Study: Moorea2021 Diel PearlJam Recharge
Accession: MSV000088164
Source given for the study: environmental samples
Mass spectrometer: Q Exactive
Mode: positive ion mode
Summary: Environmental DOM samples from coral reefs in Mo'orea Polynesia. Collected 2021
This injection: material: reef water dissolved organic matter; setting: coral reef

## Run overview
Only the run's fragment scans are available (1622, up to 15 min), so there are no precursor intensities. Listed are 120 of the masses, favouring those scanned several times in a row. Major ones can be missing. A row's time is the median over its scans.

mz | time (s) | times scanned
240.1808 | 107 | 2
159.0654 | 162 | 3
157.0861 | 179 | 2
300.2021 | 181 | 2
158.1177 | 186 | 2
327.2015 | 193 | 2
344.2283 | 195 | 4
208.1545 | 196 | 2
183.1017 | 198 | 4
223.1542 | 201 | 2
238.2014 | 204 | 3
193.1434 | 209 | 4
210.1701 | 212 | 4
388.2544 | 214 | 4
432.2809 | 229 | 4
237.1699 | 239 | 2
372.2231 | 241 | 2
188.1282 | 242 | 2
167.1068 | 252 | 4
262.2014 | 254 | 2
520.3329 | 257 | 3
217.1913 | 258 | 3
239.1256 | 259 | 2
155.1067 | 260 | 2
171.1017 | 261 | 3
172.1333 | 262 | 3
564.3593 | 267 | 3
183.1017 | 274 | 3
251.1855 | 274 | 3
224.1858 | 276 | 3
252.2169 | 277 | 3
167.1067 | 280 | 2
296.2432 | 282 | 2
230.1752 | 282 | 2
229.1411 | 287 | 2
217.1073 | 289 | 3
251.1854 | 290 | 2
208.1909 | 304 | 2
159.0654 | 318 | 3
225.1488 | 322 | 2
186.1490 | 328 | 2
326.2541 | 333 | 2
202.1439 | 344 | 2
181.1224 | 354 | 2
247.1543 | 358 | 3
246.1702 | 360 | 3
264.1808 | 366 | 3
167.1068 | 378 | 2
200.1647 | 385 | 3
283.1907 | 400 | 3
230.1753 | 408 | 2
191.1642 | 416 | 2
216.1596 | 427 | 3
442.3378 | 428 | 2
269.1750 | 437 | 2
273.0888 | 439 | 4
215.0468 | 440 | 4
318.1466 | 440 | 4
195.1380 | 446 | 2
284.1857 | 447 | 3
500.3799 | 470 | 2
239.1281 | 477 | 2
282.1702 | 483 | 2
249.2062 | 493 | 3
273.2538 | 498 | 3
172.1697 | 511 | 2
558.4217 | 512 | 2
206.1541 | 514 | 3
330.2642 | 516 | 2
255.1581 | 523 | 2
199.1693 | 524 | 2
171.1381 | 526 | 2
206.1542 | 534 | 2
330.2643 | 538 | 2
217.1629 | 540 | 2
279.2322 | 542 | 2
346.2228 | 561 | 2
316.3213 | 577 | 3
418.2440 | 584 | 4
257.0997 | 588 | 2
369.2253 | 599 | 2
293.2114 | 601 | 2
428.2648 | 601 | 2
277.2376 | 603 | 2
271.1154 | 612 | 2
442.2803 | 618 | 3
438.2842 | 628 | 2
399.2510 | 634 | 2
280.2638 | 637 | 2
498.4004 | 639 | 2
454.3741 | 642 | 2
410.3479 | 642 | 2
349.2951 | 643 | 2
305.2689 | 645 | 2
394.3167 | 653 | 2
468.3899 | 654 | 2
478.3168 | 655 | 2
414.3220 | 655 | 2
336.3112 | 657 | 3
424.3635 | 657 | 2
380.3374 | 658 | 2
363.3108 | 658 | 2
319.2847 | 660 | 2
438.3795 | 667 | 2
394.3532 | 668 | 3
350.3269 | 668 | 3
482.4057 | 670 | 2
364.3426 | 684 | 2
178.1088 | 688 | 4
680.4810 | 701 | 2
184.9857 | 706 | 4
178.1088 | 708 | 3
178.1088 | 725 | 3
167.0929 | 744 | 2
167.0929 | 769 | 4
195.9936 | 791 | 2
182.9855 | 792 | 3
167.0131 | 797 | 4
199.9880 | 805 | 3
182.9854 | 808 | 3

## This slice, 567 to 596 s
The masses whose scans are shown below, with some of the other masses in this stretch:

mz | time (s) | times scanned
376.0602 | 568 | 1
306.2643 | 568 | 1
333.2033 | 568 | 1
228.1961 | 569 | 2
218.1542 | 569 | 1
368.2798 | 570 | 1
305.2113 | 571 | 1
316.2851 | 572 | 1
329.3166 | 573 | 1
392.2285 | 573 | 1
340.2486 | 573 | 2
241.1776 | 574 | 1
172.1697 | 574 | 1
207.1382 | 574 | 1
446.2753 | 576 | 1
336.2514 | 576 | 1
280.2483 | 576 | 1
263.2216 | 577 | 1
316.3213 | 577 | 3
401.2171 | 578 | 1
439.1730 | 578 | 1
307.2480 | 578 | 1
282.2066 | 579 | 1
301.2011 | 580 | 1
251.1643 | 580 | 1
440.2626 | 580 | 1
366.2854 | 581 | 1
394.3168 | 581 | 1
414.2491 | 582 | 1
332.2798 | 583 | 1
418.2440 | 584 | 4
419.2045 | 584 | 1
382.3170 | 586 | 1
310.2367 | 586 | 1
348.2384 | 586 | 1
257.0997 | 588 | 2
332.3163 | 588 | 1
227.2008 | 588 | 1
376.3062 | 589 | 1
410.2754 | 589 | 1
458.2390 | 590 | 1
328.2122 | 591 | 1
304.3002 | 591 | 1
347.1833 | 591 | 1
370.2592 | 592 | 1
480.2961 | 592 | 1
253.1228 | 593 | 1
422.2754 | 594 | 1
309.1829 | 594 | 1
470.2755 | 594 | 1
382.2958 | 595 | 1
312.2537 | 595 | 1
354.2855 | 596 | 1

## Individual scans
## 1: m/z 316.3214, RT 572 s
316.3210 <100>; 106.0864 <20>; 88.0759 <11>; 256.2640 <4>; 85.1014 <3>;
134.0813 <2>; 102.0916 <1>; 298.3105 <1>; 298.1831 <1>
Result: Ion formula C19H42NO2+; adduct and structure open.
Annotated peaks:
  316.3210: precursor
  298.3105: C19H40NO+
  256.2640: C16H34NO+
  85.1014: C6H13+

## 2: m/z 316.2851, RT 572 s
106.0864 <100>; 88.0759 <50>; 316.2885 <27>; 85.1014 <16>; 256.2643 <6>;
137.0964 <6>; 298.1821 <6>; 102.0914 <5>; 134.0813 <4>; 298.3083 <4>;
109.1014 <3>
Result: Ion formula C18H38NO3+; adduct and structure open.
Annotated peaks:
  316.2885: precursor
  256.2643: C16H34NO+
  137.0964: C9H13O+
  134.0813: C5H12NO3+
  106.0864: C4H12NO2+
  102.0914: C5H12NO+
  88.0759: C4H10NO+
  85.1014: C6H13+

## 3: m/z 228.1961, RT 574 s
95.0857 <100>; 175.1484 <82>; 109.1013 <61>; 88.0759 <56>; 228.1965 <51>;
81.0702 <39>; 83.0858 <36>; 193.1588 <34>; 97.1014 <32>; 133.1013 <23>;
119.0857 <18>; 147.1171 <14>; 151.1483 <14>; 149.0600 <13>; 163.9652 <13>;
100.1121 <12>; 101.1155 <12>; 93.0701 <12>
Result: Ion formula C13H26NO2+; adduct and structure open.
Annotated peaks:
  228.1965: precursor
  193.1588: C13H21O+
  175.1484: C13H19+
  151.1483: C11H19+
  147.1171: C11H15+
  133.1013: C10H13+
  119.0857: C9H11+
  109.1013: C8H13+
  100.1121: C6H14N+
  97.1014: C7H13+
  95.0857: C7H11+
  93.0701: C7H9+
  88.0759: C4H10NO+
  83.0858: C6H11+
  81.0702: C6H9+

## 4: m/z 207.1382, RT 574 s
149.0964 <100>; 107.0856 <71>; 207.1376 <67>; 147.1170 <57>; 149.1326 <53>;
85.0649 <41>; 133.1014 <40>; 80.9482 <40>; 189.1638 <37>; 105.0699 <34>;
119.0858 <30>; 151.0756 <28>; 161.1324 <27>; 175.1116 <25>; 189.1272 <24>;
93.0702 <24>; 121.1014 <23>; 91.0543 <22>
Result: Ion formula C13H19O2+; adduct and structure open.
Annotated peaks:
  207.1376: precursor
  189.1272: C13H17O+
  175.1116: C12H15O+
  161.1324: C12H17+
  151.0756: C9H11O2+
  149.1326: C11H17+
  149.0964: C10H13O+
  147.1170: C11H15+
  133.1014: C10H13+
  121.1014: C9H13+
  119.0858: C9H11+
  107.0856: C8H11+
  105.0699: C8H9+
  93.0702: C7H9+
  91.0543: C7H7+
  85.0649: C5H9O+

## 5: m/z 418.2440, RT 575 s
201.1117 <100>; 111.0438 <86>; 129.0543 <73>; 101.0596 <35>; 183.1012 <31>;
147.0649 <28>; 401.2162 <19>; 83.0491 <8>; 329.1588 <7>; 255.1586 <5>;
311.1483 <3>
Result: Ion formula C20H36NO8+; adduct and structure open.
Annotated peaks:
  401.2162: C20H33O8+
  329.1588: C16H25O7+
  255.1586: C14H23O4+
  201.1117: C10H17O4+
  183.1012: C10H15O3+
  147.0649: C6H11O4+
  129.0543: C6H9O3+
  111.0438: C6H7O2+
  101.0596: C5H9O2+
  83.0491: C5H7O+

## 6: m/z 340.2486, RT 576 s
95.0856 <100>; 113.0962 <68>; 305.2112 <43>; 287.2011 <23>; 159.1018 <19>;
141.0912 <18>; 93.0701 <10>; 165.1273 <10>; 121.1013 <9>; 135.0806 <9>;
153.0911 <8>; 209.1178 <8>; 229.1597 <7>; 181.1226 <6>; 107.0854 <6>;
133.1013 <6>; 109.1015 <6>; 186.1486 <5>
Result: C19H34NO4+; most likely C19H30O4 as [M+NH4]+. No structure assigned.
Annotated peaks:
  305.2112: C19H29O3+
  287.2011: C19H27O2+
  229.1597: C16H21O+
  209.1178: C12H17O3+
  186.1486: C10H20NO2+
  181.1226: C11H17O2+
  165.1273: C11H17O+
  159.1018: C8H15O3+
  153.0911: C9H13O2+
  141.0912: C8H13O2+
  135.0806: C9H11O+
  133.1013: C10H13+
  121.1013: C9H13+
  113.0962: C7H13O+
  109.1015: C8H13+
  107.0854: C8H11+
  95.0856: C7H11+
  93.0701: C7H9+

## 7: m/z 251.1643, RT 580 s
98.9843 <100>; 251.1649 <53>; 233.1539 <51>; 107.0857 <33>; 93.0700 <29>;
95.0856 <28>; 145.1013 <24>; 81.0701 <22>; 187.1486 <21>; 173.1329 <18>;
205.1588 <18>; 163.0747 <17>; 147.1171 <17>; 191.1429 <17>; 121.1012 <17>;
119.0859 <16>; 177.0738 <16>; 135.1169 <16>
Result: C15H23O3+; most likely C15H22O3 as [M+H]+. No structure assigned.
Annotated peaks:
  251.1649: precursor
  233.1539: C15H21O2+
  205.1588: C14H21O+
  191.1429: C13H19O+
  187.1486: C14H19+
  173.1329: C13H17+
  163.0747: C10H11O2+
  147.1171: C11H15+
  145.1013: C11H13+
  135.1169: C10H15+
  121.1012: C9H13+
  119.0859: C9H11+
  107.0857: C8H11+
  95.0856: C7H11+
  93.0700: C7H9+
  81.0701: C6H9+

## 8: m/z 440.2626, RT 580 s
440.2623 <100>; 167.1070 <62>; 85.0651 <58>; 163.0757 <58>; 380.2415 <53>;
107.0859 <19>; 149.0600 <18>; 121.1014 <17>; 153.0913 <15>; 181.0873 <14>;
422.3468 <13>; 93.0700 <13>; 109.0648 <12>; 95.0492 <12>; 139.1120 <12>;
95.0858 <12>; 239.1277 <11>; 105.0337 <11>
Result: C23H38NO7+; most likely C23H34O7 as [M+NH4]+. No structure assigned.
Annotated peaks:
  440.2623: precursor
  239.1277: C13H19O4+
  167.1070: C10H15O2+
  163.0757: C10H11O2+
  153.0913: C9H13O2+
  149.0600: C9H9O2+
  139.1120: C9H15O+
  121.1014: C9H13+
  109.0648: C7H9O+
  107.0859: C8H11+
  105.0337: C7H5O+
  95.0858: C7H11+
  95.0492: C6H7O+
  93.0700: C7H9+
  85.0651: C5H9O+

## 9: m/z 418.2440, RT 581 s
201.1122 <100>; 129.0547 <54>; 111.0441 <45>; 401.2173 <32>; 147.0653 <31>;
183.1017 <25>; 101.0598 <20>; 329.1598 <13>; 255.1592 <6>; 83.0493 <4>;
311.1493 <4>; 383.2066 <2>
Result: Ion formula C20H36NO8+; adduct and structure open.
Annotated peaks:
  401.2173: C20H33O8+
  329.1598: C16H25O7+
  255.1592: C14H23O4+
  201.1122: C10H17O4+
  183.1017: C10H15O3+
  147.0653: C6H11O4+
  129.0547: C6H9O3+
  111.0441: C6H7O2+
  101.0598: C5H9O2+
  83.0493: C5H7O+

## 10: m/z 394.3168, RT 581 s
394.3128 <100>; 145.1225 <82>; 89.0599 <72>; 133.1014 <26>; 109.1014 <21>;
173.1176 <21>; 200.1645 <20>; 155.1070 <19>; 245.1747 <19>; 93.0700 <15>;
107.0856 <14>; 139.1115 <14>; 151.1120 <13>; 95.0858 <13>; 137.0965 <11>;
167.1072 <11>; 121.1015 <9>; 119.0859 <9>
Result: Formula candidates: C20H44NO6+, score 0.81. If C20H44NO6+: fragment formulas: 200.1645 C11H22NO2+, 173.1176 C9H17O3+, 167.1072 C10H15O2+, 155.1070 C9H15O2+, 151.1120 C10H15O+, 145.1225 C8H17O2+, 139.1115 C9H15O+, 137.0965 C9H13O+, 133.1014 C10H13+, 121.1015 C9H13+, 119.0859 C9H11+, 109.1014 C8H13+, 107.0856 C8H11+, 95.0858 C7H11+, 93.0700 C7H9+, 89.0599 C4H9O2+. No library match.

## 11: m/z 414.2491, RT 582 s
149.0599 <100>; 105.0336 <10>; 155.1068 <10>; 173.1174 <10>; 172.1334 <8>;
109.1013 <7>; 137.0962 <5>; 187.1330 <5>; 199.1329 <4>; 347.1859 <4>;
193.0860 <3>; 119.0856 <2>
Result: Ion formula C21H36NO7+; adduct and structure open.
Annotated peaks:
  199.1329: C11H19O3+
  187.1330: C10H19O3+
  173.1174: C9H17O3+
  172.1334: C9H18NO2+
  155.1068: C9H15O2+
  149.0599: C9H9O2+
  137.0962: C9H13O+
  109.1013: C8H13+
  105.0336: C7H5O+

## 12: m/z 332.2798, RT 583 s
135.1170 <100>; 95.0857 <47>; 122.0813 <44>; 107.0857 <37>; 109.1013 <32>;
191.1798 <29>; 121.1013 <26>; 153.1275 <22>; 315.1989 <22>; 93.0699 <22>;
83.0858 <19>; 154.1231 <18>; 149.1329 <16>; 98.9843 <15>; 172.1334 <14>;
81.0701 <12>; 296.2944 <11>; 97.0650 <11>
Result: Ion formula C18H38NO4+; adduct and structure open.
Annotated peaks:
  172.1334: C9H18NO2+
  154.1231: C9H16NO+
  153.1275: C10H17O+
  149.1329: C11H17+
  135.1170: C10H15+
  121.1013: C9H13+
  109.1013: C8H13+
  107.0857: C8H11+
  97.0650: C6H9O+
  95.0857: C7H11+
  93.0699: C7H9+
  83.0858: C6H11+
  81.0701: C6H9+

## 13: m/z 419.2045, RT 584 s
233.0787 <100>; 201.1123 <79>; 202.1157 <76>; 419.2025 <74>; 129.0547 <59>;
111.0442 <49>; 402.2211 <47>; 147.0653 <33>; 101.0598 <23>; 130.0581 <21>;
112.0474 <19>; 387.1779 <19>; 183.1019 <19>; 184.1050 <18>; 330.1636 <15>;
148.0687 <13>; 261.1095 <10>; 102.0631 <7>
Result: C21H32NaO7+; most likely C21H32O7 as [M+Na]+. No structure assigned.
Annotated peaks:
  419.2025: precursor
  387.1779: C20H28NaO6+
  261.1095: C13H18NaO4+
  233.0787: C11H14NaO4+
  201.1123: C10H17O4+
  183.1019: C10H15O3+
  147.0653: C6H11O4+
  129.0547: C6H9O3+
  111.0442: C6H7O2+
  101.0598: C5H9O2+

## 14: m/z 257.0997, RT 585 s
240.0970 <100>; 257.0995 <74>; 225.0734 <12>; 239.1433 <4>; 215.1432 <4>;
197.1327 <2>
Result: C16H17OS+; most likely C16H16OS as [M+H]+. No structure assigned.
Annotated peaks:
  257.0995: precursor
  240.0970: C16H16S+•
  225.0734: C15H13S+
Candidates for C16H16OS [M+H]+, with the chance of each:
  3-ethyl-8-methyl-6H-benzo[c]thiochromene 5-oxide, CCc1ccc2c(c1)S(=O)Cc1cc(C)ccc1-2 0.04
  2,9,9-trimethylthioxanthene 10-oxide, Cc1ccc2c(c1)C(C)(C)c1ccccc1S2=O 0.03
  CCc1ccc2c(c1)S(=O)c1cc(CC)ccc1-2 (in silico) 0.03
  other 0.90

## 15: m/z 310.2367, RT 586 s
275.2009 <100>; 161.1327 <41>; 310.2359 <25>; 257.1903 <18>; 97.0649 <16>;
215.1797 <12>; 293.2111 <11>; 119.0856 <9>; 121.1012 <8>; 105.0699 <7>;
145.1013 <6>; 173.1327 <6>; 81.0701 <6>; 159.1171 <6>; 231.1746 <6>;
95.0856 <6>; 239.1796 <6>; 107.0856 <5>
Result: C18H32NO3+; most likely C18H28O3 as [M+NH4]+. No structure assigned.
Annotated peaks:
  310.2359: precursor
  293.2111: C18H29O3+
  275.2009: C18H27O2+
  257.1903: C18H25O+
  239.1796: C18H23+
  231.1746: C16H23O+
  215.1797: C16H23+
  161.1327: C12H17+
  159.1171: C12H15+
  145.1013: C11H13+
  121.1012: C9H13+
  119.0856: C9H11+
  107.0856: C8H11+
  105.0699: C8H9+
  97.0649: C6H9O+
  95.0856: C7H11+
  81.0701: C6H9+

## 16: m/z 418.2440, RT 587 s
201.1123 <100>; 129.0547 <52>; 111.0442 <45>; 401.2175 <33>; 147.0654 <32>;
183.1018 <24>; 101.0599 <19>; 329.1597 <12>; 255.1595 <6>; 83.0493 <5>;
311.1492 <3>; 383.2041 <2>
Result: Ion formula C20H36NO8+; adduct and structure open.
Annotated peaks:
  401.2175: C20H33O8+
  329.1597: C16H25O7+
  255.1595: C14H23O4+
  201.1123: C10H17O4+
  183.1018: C10H15O3+
  147.0654: C6H11O4+
  129.0547: C6H9O3+
  111.0442: C6H7O2+
  101.0599: C5H9O2+
  83.0493: C5H7O+

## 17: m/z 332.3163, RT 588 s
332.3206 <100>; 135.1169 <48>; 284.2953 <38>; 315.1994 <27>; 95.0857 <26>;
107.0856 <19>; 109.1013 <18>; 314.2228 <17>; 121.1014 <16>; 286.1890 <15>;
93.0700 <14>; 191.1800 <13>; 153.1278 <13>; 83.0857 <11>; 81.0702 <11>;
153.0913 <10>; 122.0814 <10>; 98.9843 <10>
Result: Small ions: 122.0814 C4H12NO3+, 121.1014 C9H13+, 109.1013 C8H13+, 107.0856 C8H11+, 95.0857 C7H11+, 93.0700 C7H9+, 83.0857 C6H11+, 81.0702 C6H9+. No confident formula. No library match.

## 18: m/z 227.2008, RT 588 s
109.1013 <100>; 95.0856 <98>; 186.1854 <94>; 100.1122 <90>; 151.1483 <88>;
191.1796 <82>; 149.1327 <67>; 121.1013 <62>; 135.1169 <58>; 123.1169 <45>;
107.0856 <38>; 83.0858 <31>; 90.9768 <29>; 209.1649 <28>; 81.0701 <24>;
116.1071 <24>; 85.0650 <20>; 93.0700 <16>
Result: C14H27O2+; most likely C14H26O2 as [M+H]+. No structure assigned.
Annotated peaks:
  191.1796: C14H23+
  151.1483: C11H19+
  149.1327: C11H17+
  123.1169: C9H15+
  121.1013: C9H13+
  109.1013: C8H13+
  107.0856: C8H11+
  95.0856: C7H11+
  93.0700: C7H9+
  85.0650: C5H9O+
  83.0858: C6H11+
  81.0701: C6H9+

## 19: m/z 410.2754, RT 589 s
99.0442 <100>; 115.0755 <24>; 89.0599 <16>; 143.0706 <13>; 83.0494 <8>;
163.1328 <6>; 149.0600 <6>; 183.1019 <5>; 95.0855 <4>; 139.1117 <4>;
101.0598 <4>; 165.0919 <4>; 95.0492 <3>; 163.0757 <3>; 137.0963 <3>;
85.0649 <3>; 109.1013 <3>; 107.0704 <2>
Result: C19H40NO8+; most likely C19H36O8 as [M+NH4]+. No structure assigned.
Annotated peaks:
  183.1019: C10H15O3+
  163.1328: C8H19O3+
  149.0600: C9H9O2+
  143.0706: C7H11O3+
  115.0755: C6H11O2+
  99.0442: C5H7O2+
  95.0855: C7H11+
  89.0599: C4H9O2+
  83.0494: C5H7O+

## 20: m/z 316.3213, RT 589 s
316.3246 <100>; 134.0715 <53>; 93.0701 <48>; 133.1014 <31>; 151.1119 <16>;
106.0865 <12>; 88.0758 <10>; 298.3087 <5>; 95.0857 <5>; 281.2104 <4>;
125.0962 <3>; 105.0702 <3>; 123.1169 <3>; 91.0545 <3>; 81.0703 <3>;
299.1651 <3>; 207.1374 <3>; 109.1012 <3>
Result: Small ions: 106.0865 C4H12NO2+, 105.0702 C8H9+, 95.0857 C7H11+, 93.0701 C7H9+, 91.0545 C7H7+, 88.0758 C4H10NO+, 81.0703 C6H9+. No confident formula. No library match.

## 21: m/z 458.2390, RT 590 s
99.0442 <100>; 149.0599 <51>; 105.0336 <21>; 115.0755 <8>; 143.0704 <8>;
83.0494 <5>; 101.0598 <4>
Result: Best ion formula, uncertain: C22H36NO9+.
Annotated peaks:
  149.0599: C9H9O2+
  143.0704: C7H11O3+
  115.0755: C6H11O2+
  105.0336: C7H5O+
  99.0442: C5H7O2+
  83.0494: C5H7O+
Candidates for C22H32O9 [M+NH4]+, with the chance of each:
  C=CC(=O)OCCOCCOCCOCCOCCOCCOC(=O)c1ccccc1 0.20
  C=CC(=O)OCCOCCOCCOCCOCCOCCOc1ccc(C=O)cc1 0.05
  other 0.75

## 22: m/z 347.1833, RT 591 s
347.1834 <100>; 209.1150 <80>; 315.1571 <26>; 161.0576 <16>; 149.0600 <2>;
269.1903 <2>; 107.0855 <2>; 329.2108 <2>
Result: Best ion formula, uncertain: C18H28NaO5+. This ion alone may not settle the call.
Annotated peaks:
  347.1834: precursor
  315.1571: C17H24NaO4+
  209.1150: C10H18NaO3+
  161.0576: C8H10NaO2+

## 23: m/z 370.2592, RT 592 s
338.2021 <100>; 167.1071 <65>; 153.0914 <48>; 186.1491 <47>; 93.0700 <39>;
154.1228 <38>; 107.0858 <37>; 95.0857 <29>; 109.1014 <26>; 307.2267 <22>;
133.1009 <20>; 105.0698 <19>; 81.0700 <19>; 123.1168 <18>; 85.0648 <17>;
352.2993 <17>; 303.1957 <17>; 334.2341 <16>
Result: Ion formula C20H36NO5+; adduct and structure open.
Annotated peaks:
  307.2267: C19H31O3+
  303.1957: C19H27O3+
  186.1491: C10H20NO2+
  167.1071: C10H15O2+
  154.1228: C9H16NO+
  153.0914: C9H13O2+
  133.1009: C10H13+
  123.1168: C9H15+
  109.1014: C8H13+
  107.0858: C8H11+
  105.0698: C8H9+
  95.0857: C7H11+
  93.0700: C7H9+
  85.0648: C5H9O+
  81.0700: C6H9+

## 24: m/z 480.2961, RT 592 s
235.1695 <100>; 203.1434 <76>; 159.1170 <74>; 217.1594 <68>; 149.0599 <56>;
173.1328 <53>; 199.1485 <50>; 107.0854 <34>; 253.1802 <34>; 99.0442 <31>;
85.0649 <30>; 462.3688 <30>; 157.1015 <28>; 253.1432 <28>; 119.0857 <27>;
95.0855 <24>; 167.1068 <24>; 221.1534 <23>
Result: C26H42NO7+; most likely C26H38O7 as [M+NH4]+. No structure assigned. Class: Prenol lipids.
Annotated peaks:
  253.1802: C15H25O3+
  253.1432: C14H21O4+
  235.1695: C15H23O2+
  221.1534: C14H21O2+
  217.1594: C15H21O+
  203.1434: C14H19O+
  199.1485: C15H19+
  173.1328: C13H17+
  167.1068: C10H15O2+
  159.1170: C12H15+
  157.1015: C12H13+
  149.0599: C9H9O2+
  119.0857: C9H11+
  107.0854: C8H11+
  99.0442: C5H7O2+
  95.0855: C7H11+
  85.0649: C5H9O+

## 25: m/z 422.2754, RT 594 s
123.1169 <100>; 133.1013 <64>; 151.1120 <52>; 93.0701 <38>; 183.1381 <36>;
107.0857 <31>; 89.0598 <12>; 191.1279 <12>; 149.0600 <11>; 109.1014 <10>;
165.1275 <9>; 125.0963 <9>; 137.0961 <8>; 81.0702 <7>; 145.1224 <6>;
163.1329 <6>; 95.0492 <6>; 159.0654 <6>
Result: C20H40NO8+; most likely C20H36O8 as [M+NH4]+. No structure assigned. This scan alone may not settle the call.
Annotated peaks:
  191.1279: C9H19O4+
  183.1381: C11H19O2+
  165.1275: C11H17O+
  163.1329: C8H19O3+
  159.0654: C7H11O4+
  151.1120: C10H15O+
  149.0600: C9H9O2+
  145.1224: C8H17O2+
  137.0961: C9H13O+
  133.1013: C10H13+
  125.0963: C8H13O+
  123.1169: C9H15+
  109.1014: C8H13+
  107.0857: C8H11+
  95.0492: C6H7O+
  93.0701: C7H9+
  89.0598: C4H9O2+
  81.0702: C6H9+

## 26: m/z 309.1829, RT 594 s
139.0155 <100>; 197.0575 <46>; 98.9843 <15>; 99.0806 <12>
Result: Best ion formula, uncertain: C14H30O5P+.
Annotated peaks:
  197.0575: C6H14O5P+
  139.0155: C3H8O4P+
  99.0806: C6H11O+
  98.9843: H4O4P+

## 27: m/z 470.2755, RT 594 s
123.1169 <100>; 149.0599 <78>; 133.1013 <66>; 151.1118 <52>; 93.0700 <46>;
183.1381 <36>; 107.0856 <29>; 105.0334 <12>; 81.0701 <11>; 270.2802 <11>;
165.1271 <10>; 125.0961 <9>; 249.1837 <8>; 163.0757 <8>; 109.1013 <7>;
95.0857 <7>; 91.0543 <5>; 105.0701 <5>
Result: C24H40NO8+; most likely C24H36O8 as [M+NH4]+. No structure assigned.
Annotated peaks:
  270.2802: C17H36NO+
  183.1381: C11H19O2+
  165.1271: C11H17O+
  163.0757: C10H11O2+
  151.1118: C10H15O+
  149.0599: C9H9O2+
  133.1013: C10H13+
  125.0961: C8H13O+
  123.1169: C9H15+
  109.1013: C8H13+
  107.0856: C8H11+
  105.0701: C8H9+
  105.0334: C7H5O+
  95.0857: C7H11+
  93.0700: C7H9+
  91.0543: C7H7+
  81.0701: C6H9+

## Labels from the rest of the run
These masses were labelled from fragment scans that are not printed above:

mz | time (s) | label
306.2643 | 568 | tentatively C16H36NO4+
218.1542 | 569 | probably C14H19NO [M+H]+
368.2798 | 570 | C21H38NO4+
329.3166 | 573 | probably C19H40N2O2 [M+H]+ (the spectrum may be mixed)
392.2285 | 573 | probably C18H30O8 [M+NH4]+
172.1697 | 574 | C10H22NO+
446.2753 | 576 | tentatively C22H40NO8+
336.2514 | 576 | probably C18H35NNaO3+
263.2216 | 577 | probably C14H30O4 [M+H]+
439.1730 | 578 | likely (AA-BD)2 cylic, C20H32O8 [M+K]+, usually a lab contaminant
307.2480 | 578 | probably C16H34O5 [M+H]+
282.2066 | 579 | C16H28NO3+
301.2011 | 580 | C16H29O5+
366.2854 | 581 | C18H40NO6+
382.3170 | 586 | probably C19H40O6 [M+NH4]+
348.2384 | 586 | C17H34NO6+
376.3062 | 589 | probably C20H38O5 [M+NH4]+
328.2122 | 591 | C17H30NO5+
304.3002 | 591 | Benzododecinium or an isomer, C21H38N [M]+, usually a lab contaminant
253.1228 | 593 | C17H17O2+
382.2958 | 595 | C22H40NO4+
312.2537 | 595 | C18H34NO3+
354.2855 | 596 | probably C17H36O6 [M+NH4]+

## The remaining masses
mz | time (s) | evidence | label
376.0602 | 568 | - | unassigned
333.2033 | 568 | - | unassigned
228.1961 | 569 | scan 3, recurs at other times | C13H26NO2+ (perhaps background, or a peak's tail)
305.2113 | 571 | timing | probably [M+H-H2O]+ of the molecule that gives 340.2486 (C19H30O4)
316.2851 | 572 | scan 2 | C18H38NO3+
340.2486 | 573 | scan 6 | probably C19H30O4 [M+NH4]+
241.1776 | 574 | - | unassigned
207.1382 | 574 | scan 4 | C13H19O2+
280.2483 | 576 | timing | probably [M+NH4]+ of the molecule that gives 263.2216 (C14H30O4)
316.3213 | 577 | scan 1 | C19H42NO2+
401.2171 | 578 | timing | probably [M+H]+ of the molecule that gives 439.1730 (likely (AA-BD)2 cylic), usually a lab contaminant
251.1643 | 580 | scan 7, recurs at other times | probably C15H22O3 [M+H]+ (perhaps background, or a peak's tail)
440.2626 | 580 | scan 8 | probably C23H34O7 [M+NH4]+
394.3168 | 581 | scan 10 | unassigned
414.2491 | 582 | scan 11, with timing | probably [M+NH4]+ of the molecule that gives 419.2045 (C21H32O7)
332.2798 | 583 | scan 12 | C18H38NO4+
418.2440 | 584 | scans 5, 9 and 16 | C20H36NO8+
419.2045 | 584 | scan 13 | probably C21H32O7 [M+Na]+
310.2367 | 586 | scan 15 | probably C18H28O3 [M+NH4]+
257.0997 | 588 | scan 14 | probably C16H16OS [M+H]+
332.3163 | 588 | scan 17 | unassigned
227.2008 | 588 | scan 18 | probably C14H26O2 [M+H]+
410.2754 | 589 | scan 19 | probably C19H36O8 [M+NH4]+
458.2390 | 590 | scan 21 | tentatively C22H36NO9+
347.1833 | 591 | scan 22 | tentatively C18H28NaO5+
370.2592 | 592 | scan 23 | C20H36NO5+
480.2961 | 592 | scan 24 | probably C26H38O7 [M+NH4]+
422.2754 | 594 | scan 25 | probably C20H36O8 [M+NH4]+
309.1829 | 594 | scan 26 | tentatively C14H30O5P+
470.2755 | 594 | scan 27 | probably C24H36O8 [M+NH4]+

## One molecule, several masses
- At 573 s, 2 masses probably come from one molecule, C19H30O4: 340.2486 [M+NH4]+ and 305.2113 [M+H-H2O]+.
- At 577 s, 2 masses probably come from one molecule, C14H30O4: 263.2216 [M+H]+ and 280.2483 [M+NH4]+.
- At 578 s, 2 masses probably come from one molecule, likely (AA-BD)2 cylic (C20H32O8), usually a lab contaminant: 439.1730 [M+K]+ and 401.2171 [M+H]+.
- At 584 s, 2 masses probably come from one molecule, C21H32O7: 419.2045 [M+Na]+ and 414.2491 [M+NH4]+.